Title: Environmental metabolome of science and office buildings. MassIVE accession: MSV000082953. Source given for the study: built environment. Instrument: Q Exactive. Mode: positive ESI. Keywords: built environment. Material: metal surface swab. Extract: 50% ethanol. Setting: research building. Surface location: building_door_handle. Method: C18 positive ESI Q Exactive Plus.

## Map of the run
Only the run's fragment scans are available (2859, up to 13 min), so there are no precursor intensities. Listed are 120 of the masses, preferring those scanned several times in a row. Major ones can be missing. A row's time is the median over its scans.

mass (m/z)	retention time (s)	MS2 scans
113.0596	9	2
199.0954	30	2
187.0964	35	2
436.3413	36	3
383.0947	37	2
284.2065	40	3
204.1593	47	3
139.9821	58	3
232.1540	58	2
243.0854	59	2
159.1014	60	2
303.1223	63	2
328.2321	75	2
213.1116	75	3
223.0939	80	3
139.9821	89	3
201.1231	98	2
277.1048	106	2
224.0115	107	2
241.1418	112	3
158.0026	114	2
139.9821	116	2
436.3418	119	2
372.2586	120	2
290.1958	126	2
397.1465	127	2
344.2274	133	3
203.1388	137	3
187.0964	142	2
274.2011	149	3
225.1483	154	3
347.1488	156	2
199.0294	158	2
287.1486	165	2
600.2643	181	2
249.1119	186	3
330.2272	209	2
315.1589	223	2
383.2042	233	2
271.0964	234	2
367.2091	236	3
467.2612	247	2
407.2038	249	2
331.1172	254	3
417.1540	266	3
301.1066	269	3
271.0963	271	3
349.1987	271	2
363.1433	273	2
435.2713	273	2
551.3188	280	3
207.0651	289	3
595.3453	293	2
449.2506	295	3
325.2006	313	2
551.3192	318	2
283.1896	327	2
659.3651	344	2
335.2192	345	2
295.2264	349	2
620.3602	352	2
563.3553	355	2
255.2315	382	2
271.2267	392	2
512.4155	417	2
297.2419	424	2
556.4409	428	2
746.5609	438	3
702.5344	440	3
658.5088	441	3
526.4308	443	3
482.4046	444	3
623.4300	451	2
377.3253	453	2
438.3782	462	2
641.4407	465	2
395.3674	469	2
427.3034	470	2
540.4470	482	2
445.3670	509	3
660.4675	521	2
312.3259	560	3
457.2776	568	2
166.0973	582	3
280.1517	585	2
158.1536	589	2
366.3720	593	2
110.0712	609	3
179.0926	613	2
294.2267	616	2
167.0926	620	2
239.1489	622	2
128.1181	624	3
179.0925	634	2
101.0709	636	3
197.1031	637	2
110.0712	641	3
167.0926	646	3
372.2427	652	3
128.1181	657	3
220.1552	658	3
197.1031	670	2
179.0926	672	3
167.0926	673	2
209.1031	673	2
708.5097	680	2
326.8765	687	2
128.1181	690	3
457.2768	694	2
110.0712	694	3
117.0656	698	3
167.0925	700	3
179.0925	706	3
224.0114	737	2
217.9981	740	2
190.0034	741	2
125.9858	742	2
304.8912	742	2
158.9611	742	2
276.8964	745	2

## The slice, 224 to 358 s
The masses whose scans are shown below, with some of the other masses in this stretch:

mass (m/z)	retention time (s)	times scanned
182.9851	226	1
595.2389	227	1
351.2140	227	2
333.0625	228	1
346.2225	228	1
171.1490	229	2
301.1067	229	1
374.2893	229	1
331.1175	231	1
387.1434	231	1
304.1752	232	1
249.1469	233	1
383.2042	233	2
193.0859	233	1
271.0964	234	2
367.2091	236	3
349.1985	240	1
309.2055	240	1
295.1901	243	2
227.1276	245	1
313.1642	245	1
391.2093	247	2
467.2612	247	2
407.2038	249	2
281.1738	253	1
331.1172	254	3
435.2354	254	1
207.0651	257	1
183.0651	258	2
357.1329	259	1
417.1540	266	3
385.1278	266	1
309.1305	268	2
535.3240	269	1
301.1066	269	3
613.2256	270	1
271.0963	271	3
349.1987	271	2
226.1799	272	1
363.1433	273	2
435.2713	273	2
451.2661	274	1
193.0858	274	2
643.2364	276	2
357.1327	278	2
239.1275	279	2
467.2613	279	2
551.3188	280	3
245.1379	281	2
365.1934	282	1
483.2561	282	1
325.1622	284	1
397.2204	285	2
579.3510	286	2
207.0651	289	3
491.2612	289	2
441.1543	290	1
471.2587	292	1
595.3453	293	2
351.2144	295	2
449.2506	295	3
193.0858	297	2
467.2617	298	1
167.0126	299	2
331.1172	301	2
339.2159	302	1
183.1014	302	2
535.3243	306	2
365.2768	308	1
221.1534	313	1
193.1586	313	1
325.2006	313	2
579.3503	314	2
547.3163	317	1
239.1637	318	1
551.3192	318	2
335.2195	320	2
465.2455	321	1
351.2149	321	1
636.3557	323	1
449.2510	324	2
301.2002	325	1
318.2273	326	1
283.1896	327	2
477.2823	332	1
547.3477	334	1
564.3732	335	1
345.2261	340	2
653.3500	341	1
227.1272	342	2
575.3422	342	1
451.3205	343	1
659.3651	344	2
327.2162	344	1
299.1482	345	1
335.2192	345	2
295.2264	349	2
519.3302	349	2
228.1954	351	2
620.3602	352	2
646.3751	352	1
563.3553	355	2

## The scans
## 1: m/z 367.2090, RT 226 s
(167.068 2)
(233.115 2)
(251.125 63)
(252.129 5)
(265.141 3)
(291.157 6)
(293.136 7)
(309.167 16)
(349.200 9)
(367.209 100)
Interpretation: C18H32NaO6+; most likely C18H32O6 as [M+Na]+. No structure assigned.
Annotated peaks:
251.125 C12H20NaO4+
265.141 C13H22NaO4+
291.157 C15H24NaO4+
293.136 C14H22NaO5+
309.167 C15H26NaO5+
367.209 C18H32NaO6+ precursor

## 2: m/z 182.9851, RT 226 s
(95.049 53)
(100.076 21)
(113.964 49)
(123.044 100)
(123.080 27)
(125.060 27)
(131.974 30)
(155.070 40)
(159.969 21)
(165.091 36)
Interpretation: Probably not a sample metabolite as such: iron adduct ion, FeC5H7N2O2+. A better scan would help confirm this.

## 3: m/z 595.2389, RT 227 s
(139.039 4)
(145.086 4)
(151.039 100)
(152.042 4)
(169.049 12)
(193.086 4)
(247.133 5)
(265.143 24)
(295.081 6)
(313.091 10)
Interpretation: Ion formula probably C29H39O13+.
Annotated peaks:
145.086 C7H13O3+
151.039 C8H7O3+
169.049 C8H9O4+
247.133 C15H19O3+
265.143 C15H21O4+
295.081 C14H15O7+
313.091 C14H17O8+

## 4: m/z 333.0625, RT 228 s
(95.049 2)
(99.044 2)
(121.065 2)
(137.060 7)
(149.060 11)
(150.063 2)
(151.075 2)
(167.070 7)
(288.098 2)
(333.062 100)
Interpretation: [M+Na]+ of C12H14N4O4S, probably Sulfadimethoxine, COc1cc(NS(=O)(=O)c2ccc(N)cc2)nc(OC)n1. Class: Benzene and substituted derivatives. Another ion of the same compound would help confirm this.
Annotated peaks:
95.049 C6H7O+
99.044 C5H7O2+
121.065 C8H9O+
137.060 C8H9O2+
149.060 C9H9O2+
151.075 C9H11O2+
167.070 C9H11O3+
333.062 C12H14N4NaO4S+ precursor

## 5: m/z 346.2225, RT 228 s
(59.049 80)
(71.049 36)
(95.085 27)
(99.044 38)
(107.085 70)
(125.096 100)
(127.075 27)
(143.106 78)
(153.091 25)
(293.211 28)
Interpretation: C17H32NO6+; most likely C17H28O6 as [M+NH4]+. No structure assigned.
Annotated peaks:
59.049 C3H7O+
71.049 C4H7O+
95.085 C7H11+
99.044 C5H7O2+
107.085 C8H11+
125.096 C8H13O+
127.075 C7H11O2+
143.106 C8H15O2+
153.091 C9H13O2+

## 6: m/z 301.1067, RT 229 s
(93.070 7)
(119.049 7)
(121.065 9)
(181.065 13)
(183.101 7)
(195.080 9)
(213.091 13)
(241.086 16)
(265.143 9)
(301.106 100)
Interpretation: C17H17O5+; most likely C17H16O5 as [M+H]+. No structure assigned. Class: Stilbenes.
Annotated peaks:
93.070 C7H9+
119.049 C8H7O+
121.065 C8H9O+
181.065 C13H9O+
195.080 C14H11O+
213.091 C14H13O2+
241.086 C15H13O3+
301.106 C17H17O5+ precursor
Structure candidates for C17H16O5 [M+H]+, most likely first:
COc1cc(C=Cc2cc(C=O)c(O)c(OC)c2)ccc1O (0.23)
COc1cc(C=Cc2cc(C=O)cc(OC)c2O)ccc1O (in silico) (0.03)
none of these (0.74)

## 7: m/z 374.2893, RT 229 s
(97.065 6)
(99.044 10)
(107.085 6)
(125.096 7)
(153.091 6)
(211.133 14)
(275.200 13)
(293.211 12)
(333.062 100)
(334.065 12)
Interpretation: The ion is C20H40NO5+. A better scan would help confirm this. Some main peaks are unassigned, so the spectrum may be mixed.

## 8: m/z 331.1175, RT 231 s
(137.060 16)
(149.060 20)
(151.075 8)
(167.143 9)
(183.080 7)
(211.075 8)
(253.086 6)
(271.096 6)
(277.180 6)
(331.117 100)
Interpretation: C18H19O6+; most likely C18H18O6 as [M+H]+. No structure assigned.
Annotated peaks:
137.060 C8H9O2+
149.060 C9H9O2+
151.075 C9H11O2+
183.080 C13H11O+
211.075 C14H11O2+
253.086 C16H13O3+
271.096 C16H15O4+
331.117 C18H19O6+ precursor
Structure candidates for C18H18O6 [M+H]+, most likely first:
COc1cc(C(C=O)=Cc2cc(OC)c(O)c(OC)c2)ccc1O (in silico) (0.08)
Dehydrodiveratraldehyde, COc1cc(C=O)cc(-c2cc(C=O)cc(OC)c2OC)c1OC (0.03)
none of these (0.89)

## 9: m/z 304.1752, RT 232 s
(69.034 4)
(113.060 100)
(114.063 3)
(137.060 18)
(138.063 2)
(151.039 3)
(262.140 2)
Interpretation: [M+NH4]+ of C14H22O6, probably C=C(C)C(=O)OCCOCCOCCOC(=O)C(=C)C. Class: Carboxylic acids and derivatives.
Annotated peaks:
113.060 C6H9O2+ from *CCOC(=O)C(=C)C
137.060 C8H9O2+
Structure candidates for C14H22O6 [M+NH4]+, most likely first:
C=C(C)C(=O)OCCOCCOCCOC(=O)C(=C)C (0.75)
none of these (0.25)

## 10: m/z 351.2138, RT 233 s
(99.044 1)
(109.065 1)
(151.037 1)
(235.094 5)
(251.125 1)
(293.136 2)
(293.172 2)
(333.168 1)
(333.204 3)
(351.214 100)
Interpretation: Ion formula probably C18H32NaO5+.
Annotated peaks:
99.044 C5H7O2+
109.065 C7H9O+
151.037 C6H8NaO3+
235.094 C11H16NaO4+
251.125 C12H20NaO4+
293.136 C14H22NaO5+
293.172 C15H26NaO4+
333.204 C18H30NaO4+
351.214 C18H32NaO5+ precursor

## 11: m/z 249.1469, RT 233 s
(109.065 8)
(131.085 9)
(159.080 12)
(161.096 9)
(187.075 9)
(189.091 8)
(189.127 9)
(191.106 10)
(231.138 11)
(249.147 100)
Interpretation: C13H22NaO3+; most likely C13H22O3 as [M+Na]+. No structure assigned. Another ion of the same compound would help confirm this.
Annotated peaks:
109.065 C7H9O+
131.085 C10H11+
161.096 C11H13O+
189.127 C13H17O+
249.147 C13H22NaO3+ precursor

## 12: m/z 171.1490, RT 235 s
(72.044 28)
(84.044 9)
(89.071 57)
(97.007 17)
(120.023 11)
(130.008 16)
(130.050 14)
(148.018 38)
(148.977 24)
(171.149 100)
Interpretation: C9H19N2O+; most likely C9H18N2O as [M+H]+. No structure assigned.

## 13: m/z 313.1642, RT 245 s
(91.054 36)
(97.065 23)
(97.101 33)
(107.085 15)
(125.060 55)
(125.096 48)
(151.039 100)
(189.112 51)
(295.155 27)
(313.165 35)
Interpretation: The ion is C16H25O6+.
Annotated peaks:
91.054 C7H7+
97.065 C6H9O+
97.101 C7H13+
107.085 C8H11+
125.060 C7H9O2+
125.096 C8H13O+
151.039 C8H7O3+
189.112 C9H17O4+
313.165 C16H25O6+ precursor

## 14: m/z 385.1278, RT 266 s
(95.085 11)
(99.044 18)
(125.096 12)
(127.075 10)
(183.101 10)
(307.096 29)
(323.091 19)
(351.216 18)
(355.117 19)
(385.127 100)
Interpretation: Ion formula probably C21H21O7+.
Annotated peaks:
95.085 C7H11+
99.044 C5H7O2+
125.096 C8H13O+
127.075 C7H11O2+
183.101 C10H15O3+
307.096 C19H15O4+
323.091 C19H15O5+
355.117 C20H19O6+
385.127 C21H21O7+ precursor

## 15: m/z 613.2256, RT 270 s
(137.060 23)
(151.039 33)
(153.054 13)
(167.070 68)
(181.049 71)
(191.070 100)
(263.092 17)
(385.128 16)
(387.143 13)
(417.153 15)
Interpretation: C32H37O12+; most likely C32H36O12 as [M+H]+. No structure assigned. Class: Furanoid lignans.
Annotated peaks:
137.060 C8H9O2+
151.039 C8H7O3+
153.054 C8H9O3+
167.070 C9H11O3+
181.049 C9H9O4+
191.070 C11H11O3+
263.092 C14H15O5+
385.128 C21H21O7+
387.143 C21H23O7+
417.153 C22H25O8+

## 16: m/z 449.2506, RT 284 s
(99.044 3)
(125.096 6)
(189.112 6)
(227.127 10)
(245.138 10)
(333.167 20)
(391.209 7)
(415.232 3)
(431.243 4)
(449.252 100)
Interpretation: Ion formula probably C23H38NaO7+. A better scan would help confirm this.
Annotated peaks:
99.044 C5H7O2+
125.096 C8H13O+
189.112 C9H17O4+
227.127 C12H19O4+
245.138 C12H21O5+
333.167 C17H26NaO5+
391.209 C20H32NaO6+
449.252 C23H38NaO7+ precursor

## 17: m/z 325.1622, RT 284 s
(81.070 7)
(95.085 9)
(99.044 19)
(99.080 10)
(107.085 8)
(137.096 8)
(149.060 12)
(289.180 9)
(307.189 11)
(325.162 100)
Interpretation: The ion is C15H26NaO6+. Another ion of the same compound would help confirm this.
Annotated peaks:
81.070 C6H9+
95.085 C7H11+
99.044 C5H7O2+
99.080 C6H11O+
107.085 C8H11+
137.096 C9H13O+
149.060 C9H9O2+
325.162 C15H26NaO6+ precursor

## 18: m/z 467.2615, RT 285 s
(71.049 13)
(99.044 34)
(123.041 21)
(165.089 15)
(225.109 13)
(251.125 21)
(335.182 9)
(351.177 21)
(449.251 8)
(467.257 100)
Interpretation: Mass differences fit H2O to 449.251. Candidate ion formulas, none certain: C23H40NaO8+ 0.54. If right, neutral C23H40O8, [M+Na]+. If C23H40NaO8+: fragment formulas: 449.251 C23H38NaO7+, 351.177 C17H28NaO6+, 335.182 C17H28NaO5+, 251.125 C12H20NaO4+, 225.109 C10H18NaO4+, 165.089 C8H14NaO2+, 123.041 C5H8NaO2+, 99.044 C5H7O2+, 71.049 C4H7O+. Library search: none.

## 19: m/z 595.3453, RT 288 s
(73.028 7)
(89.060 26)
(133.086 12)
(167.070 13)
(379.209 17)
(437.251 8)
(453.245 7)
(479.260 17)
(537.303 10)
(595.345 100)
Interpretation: C30H52NaO10+; most likely C30H52O10 as [M+Na]+. No structure assigned. A better scan would help confirm this.
Annotated peaks:
73.028 C3H5O2+
89.060 C4H9O2+
133.086 C6H13O3+
167.070 C9H11O3+
379.209 C19H32NaO6+
453.245 C22H38NaO8+
479.260 C24H40NaO8+
537.303 C27H46NaO9+
595.345 C30H52NaO10+ precursor

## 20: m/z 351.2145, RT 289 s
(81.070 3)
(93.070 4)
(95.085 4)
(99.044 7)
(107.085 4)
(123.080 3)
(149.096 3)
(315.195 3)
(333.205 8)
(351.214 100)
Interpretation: Mass differences fit H2O to 333.205. Small ions: 149.096 C10H13O+, 123.080 C8H11O+, 107.085 C8H11+, 99.044 C5H7O2+, 95.085 C7H11+, 93.070 C7H9+, 81.070 C6H9+. No confident formula. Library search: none. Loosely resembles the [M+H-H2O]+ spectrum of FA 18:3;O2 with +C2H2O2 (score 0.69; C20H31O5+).

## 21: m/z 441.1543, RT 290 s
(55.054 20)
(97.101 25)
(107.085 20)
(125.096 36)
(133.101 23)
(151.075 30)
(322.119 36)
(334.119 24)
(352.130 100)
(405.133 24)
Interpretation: Ion formula probably C24H25O8+.
Annotated peaks:
55.054 C4H7+
97.101 C7H13+
107.085 C8H11+
125.096 C8H13O+
133.101 C10H13+
151.075 C9H11O2+
322.119 C20H18O4+•
334.119 C21H18O4+•
352.130 C21H20O5+•
405.133 C24H21O6+

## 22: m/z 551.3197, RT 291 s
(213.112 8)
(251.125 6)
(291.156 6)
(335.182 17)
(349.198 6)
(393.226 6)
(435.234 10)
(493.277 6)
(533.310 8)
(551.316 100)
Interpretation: Mass differences fit H2O to 533.310. No confident formula. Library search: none.

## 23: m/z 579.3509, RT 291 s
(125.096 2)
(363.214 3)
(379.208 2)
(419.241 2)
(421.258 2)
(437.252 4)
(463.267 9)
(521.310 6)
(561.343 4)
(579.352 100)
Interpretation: Small ions: 125.096 C8H13O+. Candidate ion formulas, none certain: C30H52NaO9+ 0.46. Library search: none.

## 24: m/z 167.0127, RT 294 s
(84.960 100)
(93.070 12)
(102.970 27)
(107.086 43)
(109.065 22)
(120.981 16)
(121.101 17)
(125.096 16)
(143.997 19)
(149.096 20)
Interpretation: Likely inorganic or metal-containing ion. A better scan would help confirm this.

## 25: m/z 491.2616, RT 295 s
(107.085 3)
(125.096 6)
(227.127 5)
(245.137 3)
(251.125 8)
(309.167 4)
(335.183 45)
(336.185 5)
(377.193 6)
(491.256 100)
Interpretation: Small ions: 125.096 C8H13O+, 107.085 C8H11+. Candidate ion formulas, none certain: C25H40NaO8+ 0.13. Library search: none.

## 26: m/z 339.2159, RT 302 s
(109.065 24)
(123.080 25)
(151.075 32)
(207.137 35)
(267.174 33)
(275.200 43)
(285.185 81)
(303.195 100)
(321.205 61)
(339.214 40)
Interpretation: The ion is C19H31O5+.
Annotated peaks:
109.065 C7H9O+
123.080 C8H11O+
151.075 C9H11O2+
207.137 C13H19O2+
267.174 C19H23O+
275.200 C18H27O2+
285.185 C19H25O2+
303.195 C19H27O3+
321.205 C19H29O4+
339.214 C19H31O5+ precursor

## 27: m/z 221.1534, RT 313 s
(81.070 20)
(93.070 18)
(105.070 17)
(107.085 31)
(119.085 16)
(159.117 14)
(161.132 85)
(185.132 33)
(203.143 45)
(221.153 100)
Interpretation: The ion is C14H21O2+.
Annotated peaks:
81.070 C6H9+
93.070 C7H9+
105.070 C8H9+
107.085 C8H11+
119.085 C9H11+
159.117 C12H15+
161.132 C12H17+
185.132 C14H17+
203.143 C14H19O+
221.153 C14H21O2+ precursor

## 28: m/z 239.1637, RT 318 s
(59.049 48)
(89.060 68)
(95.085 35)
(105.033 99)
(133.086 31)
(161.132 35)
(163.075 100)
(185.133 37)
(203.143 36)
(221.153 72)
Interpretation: C14H23O3+; most likely C14H22O3 as [M+H]+. No structure assigned.
Annotated peaks:
59.049 C3H7O+
95.085 C7H11+
105.033 C7H5O+
161.132 C12H17+
185.133 C14H17+
203.143 C14H19O+
221.153 C14H21O2+

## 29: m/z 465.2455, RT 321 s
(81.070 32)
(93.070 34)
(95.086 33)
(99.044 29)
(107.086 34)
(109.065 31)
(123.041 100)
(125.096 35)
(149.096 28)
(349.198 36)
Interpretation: The ion is C23H38NaO8+. Another ion of the same compound would help confirm this.
Annotated peaks:
81.070 C6H9+
93.070 C7H9+
95.086 C7H11+
99.044 C5H7O2+
107.086 C8H11+
109.065 C7H9O+
123.041 C5H8NaO2+
125.096 C8H13O+
149.096 C10H13O+
349.198 C18H30NaO5+

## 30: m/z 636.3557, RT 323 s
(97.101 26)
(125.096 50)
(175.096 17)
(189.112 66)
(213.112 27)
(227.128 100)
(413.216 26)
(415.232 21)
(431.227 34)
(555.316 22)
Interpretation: C30H54NO13+; most likely C30H50O13 as [M+NH4]+. No structure assigned.
Annotated peaks:
97.101 C7H13+
125.096 C8H13O+
175.096 C8H15O4+
189.112 C9H17O4+
213.112 C11H17O4+
227.128 C12H19O4+
413.216 C21H33O8+
415.232 C21H35O8+
431.227 C21H35O9+
555.316 C29H47O10+

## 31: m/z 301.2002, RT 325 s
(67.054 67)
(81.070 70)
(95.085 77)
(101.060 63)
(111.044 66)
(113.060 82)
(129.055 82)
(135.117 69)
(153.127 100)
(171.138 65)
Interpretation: Ion formula probably C16H29O5+.
Annotated peaks:
67.054 C5H7+
81.070 C6H9+
95.085 C7H11+
101.060 C5H9O2+
111.044 C6H7O2+
113.060 C6H9O2+
129.055 C6H9O3+
135.117 C10H15+
153.127 C10H17O+
171.138 C10H19O2+

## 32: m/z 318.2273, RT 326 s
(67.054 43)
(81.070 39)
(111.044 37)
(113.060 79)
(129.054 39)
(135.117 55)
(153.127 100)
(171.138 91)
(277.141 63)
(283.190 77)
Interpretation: C16H32NO5+; most likely C16H28O5 as [M+NH4]+. No structure assigned.
Annotated peaks:
67.054 C5H7+
81.070 C6H9+
111.044 C6H7O2+
113.060 C6H9O2+
129.054 C6H9O3+
135.117 C10H15+
153.127 C10H17O+
171.138 C10H19O2+
283.190 C16H27O4+

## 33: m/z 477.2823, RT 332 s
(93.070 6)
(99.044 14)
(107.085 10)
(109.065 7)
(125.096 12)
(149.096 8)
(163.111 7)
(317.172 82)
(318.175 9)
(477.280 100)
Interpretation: Small ions: 163.111 C11H15O+, 149.096 C10H13O+, 125.096 C8H13O+, 109.065 C7H9O+, 107.085 C8H11+, 99.044 C5H7O2+, 93.070 C7H9+. Candidate ion formulas, none certain: C25H42NaO7+ 0.23. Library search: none.

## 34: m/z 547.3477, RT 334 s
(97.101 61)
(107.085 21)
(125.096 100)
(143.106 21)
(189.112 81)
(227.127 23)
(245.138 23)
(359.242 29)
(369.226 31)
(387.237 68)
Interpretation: C28H51O10+; most likely C28H50O10 as [M+H]+. No structure assigned.
Annotated peaks:
97.101 C7H13+
107.085 C8H11+
125.096 C8H13O+
143.106 C8H15O2+
189.112 C9H17O4+
227.127 C12H19O4+
245.138 C12H21O5+
359.242 C19H35O6+
369.226 C20H33O6+
387.237 C20H35O7+

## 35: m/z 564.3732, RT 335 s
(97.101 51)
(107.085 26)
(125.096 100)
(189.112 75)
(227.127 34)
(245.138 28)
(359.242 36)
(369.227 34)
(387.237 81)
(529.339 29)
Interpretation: Appears at about the same time as scan 34, and together they fit one molecule, C28H50O10, as [M+H]+ there and [M+NH4]+ here. That would make the ion C28H54NO10+.
Annotated peaks:
97.101 C7H13+
107.085 C8H11+
125.096 C8H13O+
189.112 C9H17O4+
227.127 C12H19O4+
245.138 C12H21O5+
359.242 C19H35O6+
387.237 C20H35O7+

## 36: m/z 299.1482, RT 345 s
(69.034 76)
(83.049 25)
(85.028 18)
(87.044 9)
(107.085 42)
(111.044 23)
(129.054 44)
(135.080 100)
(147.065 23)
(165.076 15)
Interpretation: C15H23O6+; most likely C15H22O6 as [M+H]+. No structure assigned.
Annotated peaks:
69.034 C4H5O+
83.049 C5H7O+
85.028 C4H5O2+
87.044 C4H7O2+
107.085 C8H11+
111.044 C6H7O2+
129.054 C6H9O3+
135.080 C9H11O+
147.065 C6H11O4+
165.076 C6H13O5+
Structure candidates for C15H22O6 [M+H]+, most likely first:
Cc1ccc(C2OCC(O)C(C(O)C(O)CO)O2)cc1C (0.14)
Cc1ccc(C2OC(CO)C(O)C(C(O)CO)O2)cc1C (0.11)
Cc1ccc(C2OCC(O)C(C(O)C(O)CO)O2)c(C)c1 (0.05)
none of these (0.70)

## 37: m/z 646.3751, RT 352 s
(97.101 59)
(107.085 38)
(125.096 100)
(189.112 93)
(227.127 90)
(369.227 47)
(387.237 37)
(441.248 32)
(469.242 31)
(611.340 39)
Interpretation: Small ions: 125.096 C8H13O+, 107.085 C8H11+, 97.101 C7H13+. No confident formula. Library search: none.

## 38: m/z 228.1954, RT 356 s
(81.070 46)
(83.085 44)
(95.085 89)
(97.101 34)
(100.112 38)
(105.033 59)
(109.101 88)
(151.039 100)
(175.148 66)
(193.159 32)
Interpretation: The ion is C13H26NO2+.
Annotated peaks:
81.070 C6H9+
83.085 C6H11+
95.085 C7H11+
97.101 C7H13+
100.112 C6H14N+
109.101 C8H13+
175.148 C13H19+
193.159 C13H21O+

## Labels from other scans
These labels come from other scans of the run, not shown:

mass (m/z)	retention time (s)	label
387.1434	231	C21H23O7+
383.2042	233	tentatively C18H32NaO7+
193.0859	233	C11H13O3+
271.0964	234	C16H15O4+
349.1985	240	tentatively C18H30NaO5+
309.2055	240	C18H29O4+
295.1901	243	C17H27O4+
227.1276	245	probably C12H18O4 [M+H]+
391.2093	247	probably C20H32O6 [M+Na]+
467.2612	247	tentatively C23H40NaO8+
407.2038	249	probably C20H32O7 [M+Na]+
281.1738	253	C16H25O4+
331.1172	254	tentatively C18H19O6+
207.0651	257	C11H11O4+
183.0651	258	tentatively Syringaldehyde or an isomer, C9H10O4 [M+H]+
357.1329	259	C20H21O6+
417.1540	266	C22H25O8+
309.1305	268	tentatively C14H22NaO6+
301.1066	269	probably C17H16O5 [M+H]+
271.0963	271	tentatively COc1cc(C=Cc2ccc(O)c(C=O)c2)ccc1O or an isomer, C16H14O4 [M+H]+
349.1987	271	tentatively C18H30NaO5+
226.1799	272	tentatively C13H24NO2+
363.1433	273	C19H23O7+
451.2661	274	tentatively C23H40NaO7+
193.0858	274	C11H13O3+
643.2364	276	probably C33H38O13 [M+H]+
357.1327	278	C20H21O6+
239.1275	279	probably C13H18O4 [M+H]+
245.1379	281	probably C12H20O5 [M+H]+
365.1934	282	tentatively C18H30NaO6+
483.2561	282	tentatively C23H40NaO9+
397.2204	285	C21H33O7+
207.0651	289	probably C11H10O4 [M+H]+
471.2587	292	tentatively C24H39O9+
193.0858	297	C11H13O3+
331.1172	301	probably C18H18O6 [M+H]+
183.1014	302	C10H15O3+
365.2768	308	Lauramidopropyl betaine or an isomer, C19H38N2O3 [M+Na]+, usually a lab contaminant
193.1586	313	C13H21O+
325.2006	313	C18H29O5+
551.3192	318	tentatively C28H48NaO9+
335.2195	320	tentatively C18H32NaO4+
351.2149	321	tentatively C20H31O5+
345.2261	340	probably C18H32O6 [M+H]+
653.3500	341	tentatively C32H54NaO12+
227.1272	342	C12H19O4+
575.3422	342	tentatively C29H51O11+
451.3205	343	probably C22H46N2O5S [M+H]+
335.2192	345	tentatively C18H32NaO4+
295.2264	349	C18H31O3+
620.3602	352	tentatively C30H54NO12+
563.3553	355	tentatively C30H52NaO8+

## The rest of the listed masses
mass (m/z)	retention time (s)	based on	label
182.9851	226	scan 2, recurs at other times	probably an iron adduct ion (perhaps background, or a peak's tail)
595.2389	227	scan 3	tentatively C29H39O13+
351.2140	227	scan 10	tentatively C18H32NaO5+
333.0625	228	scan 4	likely Sulfadimethoxine, C12H14N4O4S [M+Na]+, often an added standard
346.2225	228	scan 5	probably C17H28O6 [M+NH4]+
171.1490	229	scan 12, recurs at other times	probably C9H18N2O [M+H]+ (perhaps background, or a peak's tail)
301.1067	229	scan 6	probably C17H16O5 [M+H]+
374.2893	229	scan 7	probably C20H40NO5+ (the spectrum may be mixed)
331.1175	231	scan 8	probably C18H18O6 [M+H]+
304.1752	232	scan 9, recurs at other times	likely C=C(C)C(=O)OCCOCCOCCOC(=O)C(=C)C, C14H22O6 [M+NH4]+, usually a lab contaminant (perhaps background, or a peak's tail)
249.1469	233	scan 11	probably C13H22O3 [M+Na]+
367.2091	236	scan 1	probably C18H32O6 [M+Na]+
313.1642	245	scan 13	C16H25O6+
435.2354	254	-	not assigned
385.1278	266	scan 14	tentatively C21H21O7+
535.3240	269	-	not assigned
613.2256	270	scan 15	probably C32H36O12 [M+H]+
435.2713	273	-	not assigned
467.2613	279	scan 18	not assigned
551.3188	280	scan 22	not assigned
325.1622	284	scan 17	probably C15H26NaO6+
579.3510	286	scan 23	not assigned
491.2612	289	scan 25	not assigned
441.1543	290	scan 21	tentatively C24H25O8+
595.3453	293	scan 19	probably C30H52O10 [M+Na]+
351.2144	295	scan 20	not assigned
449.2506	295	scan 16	tentatively C23H38NaO7+
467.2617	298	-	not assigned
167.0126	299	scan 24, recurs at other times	probably an inorganic or metal-containing ion (perhaps background, or a peak's tail)
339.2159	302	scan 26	C19H31O5+
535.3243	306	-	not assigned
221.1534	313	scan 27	C14H21O2+
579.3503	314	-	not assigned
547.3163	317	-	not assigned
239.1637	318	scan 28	probably C14H22O3 [M+H]+
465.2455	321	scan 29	probably C23H38NaO8+
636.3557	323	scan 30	probably C30H50O13 [M+NH4]+
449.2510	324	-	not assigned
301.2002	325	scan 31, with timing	probably [M+H]+ of the molecule that gives 318.2273 (C16H28O5)
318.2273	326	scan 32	probably C16H28O5 [M+NH4]+
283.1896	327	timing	probably [M+H-H2O]+ of the molecule that gives 318.2273 (C16H28O5)
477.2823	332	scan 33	not assigned
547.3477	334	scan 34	probably C28H50O10 [M+H]+
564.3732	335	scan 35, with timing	probably [M+NH4]+ of the molecule that gives 547.3477 (C28H50O10)
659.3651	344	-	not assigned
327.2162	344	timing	probably [M+H-H2O]+ of the molecule that gives 345.2261 (C18H32O6)
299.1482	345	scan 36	probably C15H22O6 [M+H]+
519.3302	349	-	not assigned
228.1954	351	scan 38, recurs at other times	C13H26NO2+ (perhaps background, or a peak's tail)
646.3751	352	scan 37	not assigned

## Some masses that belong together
- At 326 s, 3 masses probably come from one molecule, C16H28O5: 318.2273 [M+NH4]+, 301.2002 [M+H]+ and 283.1896 [M+H-H2O]+.
- At 334 s, 2 masses probably come from one molecule, C28H50O10: 547.3477 [M+H]+ and 564.3732 [M+NH4]+.
- At 340 s, 2 masses probably come from one molecule, C18H32O6: 345.2261 [M+H]+ and 327.2162 [M+H-H2O]+.